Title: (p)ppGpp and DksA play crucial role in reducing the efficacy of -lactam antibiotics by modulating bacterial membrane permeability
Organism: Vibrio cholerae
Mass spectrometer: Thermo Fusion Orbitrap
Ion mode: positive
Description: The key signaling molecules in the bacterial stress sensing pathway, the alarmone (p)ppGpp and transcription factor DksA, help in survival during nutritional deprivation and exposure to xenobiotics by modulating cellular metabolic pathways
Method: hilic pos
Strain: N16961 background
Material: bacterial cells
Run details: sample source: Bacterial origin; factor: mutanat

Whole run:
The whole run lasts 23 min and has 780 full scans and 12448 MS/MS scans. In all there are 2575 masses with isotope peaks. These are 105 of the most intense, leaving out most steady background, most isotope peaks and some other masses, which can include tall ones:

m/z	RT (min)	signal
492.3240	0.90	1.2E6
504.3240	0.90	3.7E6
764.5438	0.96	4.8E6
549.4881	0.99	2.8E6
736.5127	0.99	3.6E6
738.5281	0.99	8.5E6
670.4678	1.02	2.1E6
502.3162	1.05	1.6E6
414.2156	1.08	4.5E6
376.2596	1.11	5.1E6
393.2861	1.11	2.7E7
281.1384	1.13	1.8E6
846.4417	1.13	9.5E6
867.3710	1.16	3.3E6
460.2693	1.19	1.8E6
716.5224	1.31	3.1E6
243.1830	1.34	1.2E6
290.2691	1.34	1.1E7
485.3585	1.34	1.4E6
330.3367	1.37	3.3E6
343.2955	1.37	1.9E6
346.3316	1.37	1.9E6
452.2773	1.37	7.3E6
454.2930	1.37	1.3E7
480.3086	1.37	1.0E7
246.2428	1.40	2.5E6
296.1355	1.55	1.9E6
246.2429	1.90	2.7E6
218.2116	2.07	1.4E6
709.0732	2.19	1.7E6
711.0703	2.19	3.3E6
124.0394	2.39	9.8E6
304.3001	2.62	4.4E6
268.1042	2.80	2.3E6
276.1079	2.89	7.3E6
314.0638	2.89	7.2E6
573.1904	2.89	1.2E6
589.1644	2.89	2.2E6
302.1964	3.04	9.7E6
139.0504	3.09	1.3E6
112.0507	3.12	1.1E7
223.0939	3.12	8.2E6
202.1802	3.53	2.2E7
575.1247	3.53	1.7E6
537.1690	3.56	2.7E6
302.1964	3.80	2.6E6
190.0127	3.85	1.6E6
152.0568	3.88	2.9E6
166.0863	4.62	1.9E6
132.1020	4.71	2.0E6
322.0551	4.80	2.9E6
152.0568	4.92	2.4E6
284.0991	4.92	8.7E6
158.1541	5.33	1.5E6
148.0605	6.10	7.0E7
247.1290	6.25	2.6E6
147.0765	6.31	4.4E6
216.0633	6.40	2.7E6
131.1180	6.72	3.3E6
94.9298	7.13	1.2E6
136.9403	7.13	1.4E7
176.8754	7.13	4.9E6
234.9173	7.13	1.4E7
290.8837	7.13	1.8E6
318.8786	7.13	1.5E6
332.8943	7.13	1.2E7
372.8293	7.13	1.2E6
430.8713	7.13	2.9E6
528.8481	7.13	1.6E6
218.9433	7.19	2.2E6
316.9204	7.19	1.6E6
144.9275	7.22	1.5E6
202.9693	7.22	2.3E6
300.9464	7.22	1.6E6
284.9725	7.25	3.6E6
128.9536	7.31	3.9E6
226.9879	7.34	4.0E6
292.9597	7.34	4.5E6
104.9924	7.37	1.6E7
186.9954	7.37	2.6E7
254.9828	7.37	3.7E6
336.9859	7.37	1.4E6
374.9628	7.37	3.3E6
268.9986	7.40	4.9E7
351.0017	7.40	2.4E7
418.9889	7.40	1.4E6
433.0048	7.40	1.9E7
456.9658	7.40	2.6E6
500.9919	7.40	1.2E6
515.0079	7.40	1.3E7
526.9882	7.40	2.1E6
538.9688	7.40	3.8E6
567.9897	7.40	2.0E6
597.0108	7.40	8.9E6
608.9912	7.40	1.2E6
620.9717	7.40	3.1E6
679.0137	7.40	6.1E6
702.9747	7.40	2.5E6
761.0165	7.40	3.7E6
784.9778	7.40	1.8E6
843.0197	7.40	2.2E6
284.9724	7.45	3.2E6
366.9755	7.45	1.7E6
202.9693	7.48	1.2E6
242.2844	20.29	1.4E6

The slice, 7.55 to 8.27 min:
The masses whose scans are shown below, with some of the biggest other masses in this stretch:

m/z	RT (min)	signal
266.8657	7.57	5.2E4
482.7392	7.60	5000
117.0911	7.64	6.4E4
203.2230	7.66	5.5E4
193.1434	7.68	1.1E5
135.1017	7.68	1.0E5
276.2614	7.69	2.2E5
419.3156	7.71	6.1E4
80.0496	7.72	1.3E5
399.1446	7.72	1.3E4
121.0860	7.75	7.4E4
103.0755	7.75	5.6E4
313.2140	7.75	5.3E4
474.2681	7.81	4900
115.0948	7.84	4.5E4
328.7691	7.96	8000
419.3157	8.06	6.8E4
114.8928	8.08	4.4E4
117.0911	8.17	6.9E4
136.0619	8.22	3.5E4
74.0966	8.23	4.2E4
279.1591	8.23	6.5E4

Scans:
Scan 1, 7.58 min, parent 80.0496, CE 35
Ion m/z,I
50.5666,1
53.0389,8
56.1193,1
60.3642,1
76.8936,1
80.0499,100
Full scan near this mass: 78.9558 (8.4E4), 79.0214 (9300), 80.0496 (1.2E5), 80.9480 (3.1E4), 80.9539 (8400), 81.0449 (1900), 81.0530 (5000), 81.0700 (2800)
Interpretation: Composition C5H6N+; not identified further. (p = 1.00).
Peaks: 53.0389 = C4H5+ loss of HCN; 80.0499 = C5H6N+ (precursor)

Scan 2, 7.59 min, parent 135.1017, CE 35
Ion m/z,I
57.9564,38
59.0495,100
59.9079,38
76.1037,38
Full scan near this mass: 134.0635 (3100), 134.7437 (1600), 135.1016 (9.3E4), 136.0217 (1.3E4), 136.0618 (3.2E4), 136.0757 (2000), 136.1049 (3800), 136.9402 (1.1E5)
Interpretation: C6H15O3+; most likely C6H14O3 as [M+H]+. No structure assigned. Much of the strong signal is not assigned to this ion.

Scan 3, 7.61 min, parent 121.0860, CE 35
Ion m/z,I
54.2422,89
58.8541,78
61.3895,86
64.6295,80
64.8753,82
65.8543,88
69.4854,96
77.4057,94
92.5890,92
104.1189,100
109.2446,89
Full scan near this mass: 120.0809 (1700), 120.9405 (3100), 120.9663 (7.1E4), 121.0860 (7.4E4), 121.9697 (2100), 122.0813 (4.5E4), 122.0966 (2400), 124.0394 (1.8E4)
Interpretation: Tentative composition C5H13O3+. A better scan would help confirm this. Much of the strong signal is not assigned to this ion. The spectrum may be mixed.

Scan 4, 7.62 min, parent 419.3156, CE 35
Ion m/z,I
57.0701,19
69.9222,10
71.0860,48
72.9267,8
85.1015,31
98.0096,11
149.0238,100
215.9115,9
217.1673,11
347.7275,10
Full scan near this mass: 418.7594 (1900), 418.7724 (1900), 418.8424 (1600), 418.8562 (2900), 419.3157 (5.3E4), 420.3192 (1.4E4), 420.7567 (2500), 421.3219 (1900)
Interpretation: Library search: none. Ranked ion formulas (unconfirmed): C26H43O4+, score 0.68. Top candidate: [M+H]+ of C26H42O4. Under C26H43O4+: assigned ions: 149.0238 C8H5O3+, 85.1015 C6H13+, 71.0860 C5H11+, 57.0701 C4H9+.

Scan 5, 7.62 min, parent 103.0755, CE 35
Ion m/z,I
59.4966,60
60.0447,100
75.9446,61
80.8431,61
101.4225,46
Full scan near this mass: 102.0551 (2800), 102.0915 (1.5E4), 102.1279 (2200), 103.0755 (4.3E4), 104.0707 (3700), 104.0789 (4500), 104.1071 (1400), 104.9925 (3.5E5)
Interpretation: Tentative composition C5H11O2+. A better scan would help confirm this. Much of the strong signal is not assigned to this ion.

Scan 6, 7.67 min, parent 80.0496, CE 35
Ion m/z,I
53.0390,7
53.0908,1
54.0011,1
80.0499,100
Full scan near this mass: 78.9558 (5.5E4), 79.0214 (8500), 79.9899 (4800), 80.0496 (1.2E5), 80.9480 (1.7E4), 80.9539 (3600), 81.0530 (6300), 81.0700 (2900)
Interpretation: Composition C5H6N+; not identified further. A better scan would help confirm this. (p = 0.97).
Peaks: 53.0390 = C4H5+ loss of HCN; 80.0499 = C5H6N+ (precursor)

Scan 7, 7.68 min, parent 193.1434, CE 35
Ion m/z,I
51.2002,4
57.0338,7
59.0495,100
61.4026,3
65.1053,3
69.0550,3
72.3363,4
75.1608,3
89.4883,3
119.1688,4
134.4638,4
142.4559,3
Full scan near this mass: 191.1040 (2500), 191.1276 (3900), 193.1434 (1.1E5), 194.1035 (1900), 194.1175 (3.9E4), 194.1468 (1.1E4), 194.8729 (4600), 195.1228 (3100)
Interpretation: Composition C9H21O4+; not identified further. (p = 0.96).
Peaks: 57.0338 = C3H5O+; 59.0495 = C3H7O+

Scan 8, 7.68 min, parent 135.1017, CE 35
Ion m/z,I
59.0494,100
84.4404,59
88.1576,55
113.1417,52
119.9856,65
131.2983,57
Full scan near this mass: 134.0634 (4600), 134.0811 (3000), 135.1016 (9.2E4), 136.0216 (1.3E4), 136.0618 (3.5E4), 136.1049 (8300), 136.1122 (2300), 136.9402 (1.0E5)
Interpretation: C6H15O3+; most likely C6H14O3 as [M+H]+. No structure assigned. Much of the strong signal is not assigned to this ion.

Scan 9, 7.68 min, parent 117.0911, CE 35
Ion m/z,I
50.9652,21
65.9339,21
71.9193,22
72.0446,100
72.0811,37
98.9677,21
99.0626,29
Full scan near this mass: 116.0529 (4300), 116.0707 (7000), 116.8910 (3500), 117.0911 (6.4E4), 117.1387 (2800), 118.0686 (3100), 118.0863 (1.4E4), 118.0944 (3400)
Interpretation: Tentative composition C6H13O2+. Possibly formed in the source. Much of the strong signal is not assigned to this ion.

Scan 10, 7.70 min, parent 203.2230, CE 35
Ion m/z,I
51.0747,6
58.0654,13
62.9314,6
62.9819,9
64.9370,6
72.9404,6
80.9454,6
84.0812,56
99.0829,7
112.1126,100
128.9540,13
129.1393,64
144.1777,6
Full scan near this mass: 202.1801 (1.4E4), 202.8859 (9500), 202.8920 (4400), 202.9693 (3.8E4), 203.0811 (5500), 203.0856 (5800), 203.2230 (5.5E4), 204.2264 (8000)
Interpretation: Composition C10H27N4+; not identified further. A better scan would help confirm this. (p = 0.98) The spectrum may be mixed.
Peaks: 58.0654 = C3H8N+; 84.0812 = C5H10N+; 129.1393 = C7H17N2+ loss of C3H10N2

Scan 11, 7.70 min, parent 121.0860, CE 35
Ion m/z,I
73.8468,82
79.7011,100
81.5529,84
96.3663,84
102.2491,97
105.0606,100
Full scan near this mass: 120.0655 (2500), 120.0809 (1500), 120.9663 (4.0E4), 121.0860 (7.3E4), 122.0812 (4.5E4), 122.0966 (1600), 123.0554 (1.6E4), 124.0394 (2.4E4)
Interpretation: Tentative composition C5H13O3+. A better scan would help confirm this. Much of the strong signal is not assigned to this ion.

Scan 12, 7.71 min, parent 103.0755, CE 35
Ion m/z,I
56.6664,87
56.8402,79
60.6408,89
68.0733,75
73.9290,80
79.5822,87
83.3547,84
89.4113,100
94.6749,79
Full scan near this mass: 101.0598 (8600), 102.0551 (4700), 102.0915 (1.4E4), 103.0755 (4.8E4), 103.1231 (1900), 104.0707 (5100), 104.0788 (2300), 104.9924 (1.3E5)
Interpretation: Tentative composition C5H11O2+. A better scan would help confirm this. Much of the strong signal is not assigned to this ion.

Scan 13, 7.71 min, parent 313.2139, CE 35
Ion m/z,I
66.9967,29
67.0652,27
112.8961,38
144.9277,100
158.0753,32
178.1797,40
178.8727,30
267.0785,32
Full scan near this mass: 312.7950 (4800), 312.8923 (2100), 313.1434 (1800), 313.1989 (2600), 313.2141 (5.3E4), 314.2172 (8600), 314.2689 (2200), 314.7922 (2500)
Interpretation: Composition C16H34KO3+; not identified further. Another ion of the same compound would help confirm this. Much of the strong signal is not assigned to this ion.

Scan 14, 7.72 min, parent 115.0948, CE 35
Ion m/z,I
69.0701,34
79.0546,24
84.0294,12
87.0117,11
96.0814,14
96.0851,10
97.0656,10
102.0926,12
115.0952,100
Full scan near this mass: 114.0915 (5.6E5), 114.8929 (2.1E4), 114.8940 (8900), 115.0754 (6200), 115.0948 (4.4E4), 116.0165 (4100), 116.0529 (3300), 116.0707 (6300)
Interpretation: [M+H]+ of C6H11NO; best candidate, uncertain: Caprolactam, OC1=NCCCCC1. The selected precursor is its M+1 isotope peak. (p = 0.68)

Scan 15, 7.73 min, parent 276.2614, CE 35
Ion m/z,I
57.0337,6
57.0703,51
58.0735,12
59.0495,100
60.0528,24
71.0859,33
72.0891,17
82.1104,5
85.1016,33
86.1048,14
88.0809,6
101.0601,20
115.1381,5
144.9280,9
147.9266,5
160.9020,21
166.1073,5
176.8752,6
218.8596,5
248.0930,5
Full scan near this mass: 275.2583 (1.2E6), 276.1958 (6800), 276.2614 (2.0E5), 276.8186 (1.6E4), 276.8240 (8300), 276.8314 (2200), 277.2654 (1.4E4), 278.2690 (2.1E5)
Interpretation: C16H35O3+; most likely C16H34O3 as [M+H]+. No structure assigned. The selected precursor is its M+1 isotope peak. (p = 0.92)

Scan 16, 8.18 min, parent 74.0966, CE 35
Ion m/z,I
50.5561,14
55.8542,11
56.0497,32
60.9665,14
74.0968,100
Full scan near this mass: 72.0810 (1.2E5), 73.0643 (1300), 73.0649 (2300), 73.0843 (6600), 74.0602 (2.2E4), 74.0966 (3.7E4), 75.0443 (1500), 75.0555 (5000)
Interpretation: Composition C4H12N+; not identified further. A better scan would help confirm this.

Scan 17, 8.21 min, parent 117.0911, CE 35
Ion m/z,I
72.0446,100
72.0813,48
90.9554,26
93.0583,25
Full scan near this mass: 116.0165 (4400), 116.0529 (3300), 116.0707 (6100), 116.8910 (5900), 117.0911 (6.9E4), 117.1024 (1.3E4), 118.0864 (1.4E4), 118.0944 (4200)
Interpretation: C6H13O2+; most likely C6H12O2 as [M+H]+. No structure assigned. Much of the strong signal is not assigned to this ion.

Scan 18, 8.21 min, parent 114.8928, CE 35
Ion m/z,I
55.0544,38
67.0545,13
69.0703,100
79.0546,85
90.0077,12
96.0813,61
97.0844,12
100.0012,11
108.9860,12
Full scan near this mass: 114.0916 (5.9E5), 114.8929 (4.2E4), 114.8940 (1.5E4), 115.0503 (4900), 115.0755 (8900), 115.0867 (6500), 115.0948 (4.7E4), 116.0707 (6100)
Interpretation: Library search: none. Formula: undetermined. The spectrum may be mixed.

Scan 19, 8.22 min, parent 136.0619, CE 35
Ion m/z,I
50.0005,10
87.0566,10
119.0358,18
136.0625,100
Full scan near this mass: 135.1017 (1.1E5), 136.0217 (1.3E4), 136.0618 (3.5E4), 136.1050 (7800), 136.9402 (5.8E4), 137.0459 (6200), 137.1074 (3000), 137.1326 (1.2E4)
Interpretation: Composition C5H6N5+; not identified further.

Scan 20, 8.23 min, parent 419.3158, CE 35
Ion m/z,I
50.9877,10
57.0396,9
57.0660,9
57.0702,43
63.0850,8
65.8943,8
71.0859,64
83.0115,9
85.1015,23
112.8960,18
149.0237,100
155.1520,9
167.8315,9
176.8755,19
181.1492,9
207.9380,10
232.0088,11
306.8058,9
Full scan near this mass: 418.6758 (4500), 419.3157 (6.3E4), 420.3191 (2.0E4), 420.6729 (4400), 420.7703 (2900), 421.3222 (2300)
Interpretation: C26H43O4+; most likely C26H42O4 as [M+H]+. No structure assigned. A better scan would help confirm this. (p = 0.93).
Peaks: 57.0702 = C4H9+; 71.0859 = C5H11+; 85.1015 = C6H13+; 149.0237 = C8H5O3+

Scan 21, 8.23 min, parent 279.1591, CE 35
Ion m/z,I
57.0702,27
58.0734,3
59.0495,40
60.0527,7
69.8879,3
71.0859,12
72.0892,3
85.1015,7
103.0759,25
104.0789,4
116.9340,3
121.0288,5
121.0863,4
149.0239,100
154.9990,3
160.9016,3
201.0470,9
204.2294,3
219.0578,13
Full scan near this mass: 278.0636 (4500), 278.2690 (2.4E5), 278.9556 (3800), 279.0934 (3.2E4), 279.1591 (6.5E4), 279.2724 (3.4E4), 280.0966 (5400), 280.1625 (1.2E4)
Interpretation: C16H23O4+; most likely C16H22O4 as [M+H]+. No structure assigned. (p = 0.84) The spectrum may be mixed.
Peaks: 57.0702 = C4H9+; 59.0495 = C3H7O+; 71.0859 = C5H11+; 85.1015 = C6H13+; 103.0759 = C5H11O2+; 121.0288 = C7H5O2+; 121.0863 = C5H13O3+; 149.0239 = C8H5O3+
Possible structures for C16H22O4 [M+H]+ (probability): Dibutyl phthalate, CCCCOC(=O)c1ccccc1C(=O)OCCCC (0.29); Octyl hydrogen phthalate, CCCCCCCCOC(=O)c1ccccc1C(=O)O (0.11); Diisobutyl phthalate, CC(C)COC(=O)c1ccccc1C(=O)OCC(C)C (0.09); other (0.51)

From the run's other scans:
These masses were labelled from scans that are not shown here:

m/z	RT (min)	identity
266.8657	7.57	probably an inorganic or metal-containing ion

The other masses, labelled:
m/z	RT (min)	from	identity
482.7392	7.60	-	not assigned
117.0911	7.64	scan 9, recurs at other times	tentatively C6H13O2+ (the spectrum may be mixed) (perhaps background, or a peak's tail)
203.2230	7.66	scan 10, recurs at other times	probably C10H27N4+ (the spectrum may be mixed) (perhaps background, or a peak's tail)
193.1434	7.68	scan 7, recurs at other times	C9H21O4+ (perhaps background, or a peak's tail)
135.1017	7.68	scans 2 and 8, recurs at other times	probably C6H14O3 [M+H]+ (the spectrum may be mixed) (perhaps background, or a peak's tail)
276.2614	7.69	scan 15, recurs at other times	perhaps an isotope peak of C16H35O3+ (perhaps background, or a peak's tail)
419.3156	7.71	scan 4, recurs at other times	not assigned (perhaps background, or a peak's tail)
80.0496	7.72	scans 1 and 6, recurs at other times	C5H6N+ (perhaps background, or a peak's tail)
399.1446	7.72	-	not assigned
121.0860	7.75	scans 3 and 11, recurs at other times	tentatively C5H13O3+ (the spectrum may be mixed) (perhaps background, or a peak's tail)
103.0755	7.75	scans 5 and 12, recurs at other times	tentatively C5H11O2+ (the spectrum may be mixed) (perhaps background, or a peak's tail)
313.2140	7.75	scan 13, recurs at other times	probably C16H34KO3+ (the spectrum may be mixed) (perhaps background, or a peak's tail)
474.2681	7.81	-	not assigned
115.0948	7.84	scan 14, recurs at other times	perhaps an isotope peak of C6H12NO+ (perhaps background, or a peak's tail)
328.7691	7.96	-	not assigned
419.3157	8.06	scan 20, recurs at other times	probably C26H42O4 [M+H]+ (perhaps background, or a peak's tail)
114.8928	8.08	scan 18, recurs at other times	not assigned (perhaps background, or a peak's tail)
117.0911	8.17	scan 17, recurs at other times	probably C6H12O2 [M+H]+ (the spectrum may be mixed) (perhaps background, or a peak's tail)
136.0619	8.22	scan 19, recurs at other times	probably C5H6N5+ (perhaps background, or a peak's tail)
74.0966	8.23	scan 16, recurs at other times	probably C4H12N+ (perhaps background, or a peak's tail)
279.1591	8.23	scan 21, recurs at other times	probably C16H22O4 [M+H]+ (the spectrum may be mixed) (perhaps background, or a peak's tail)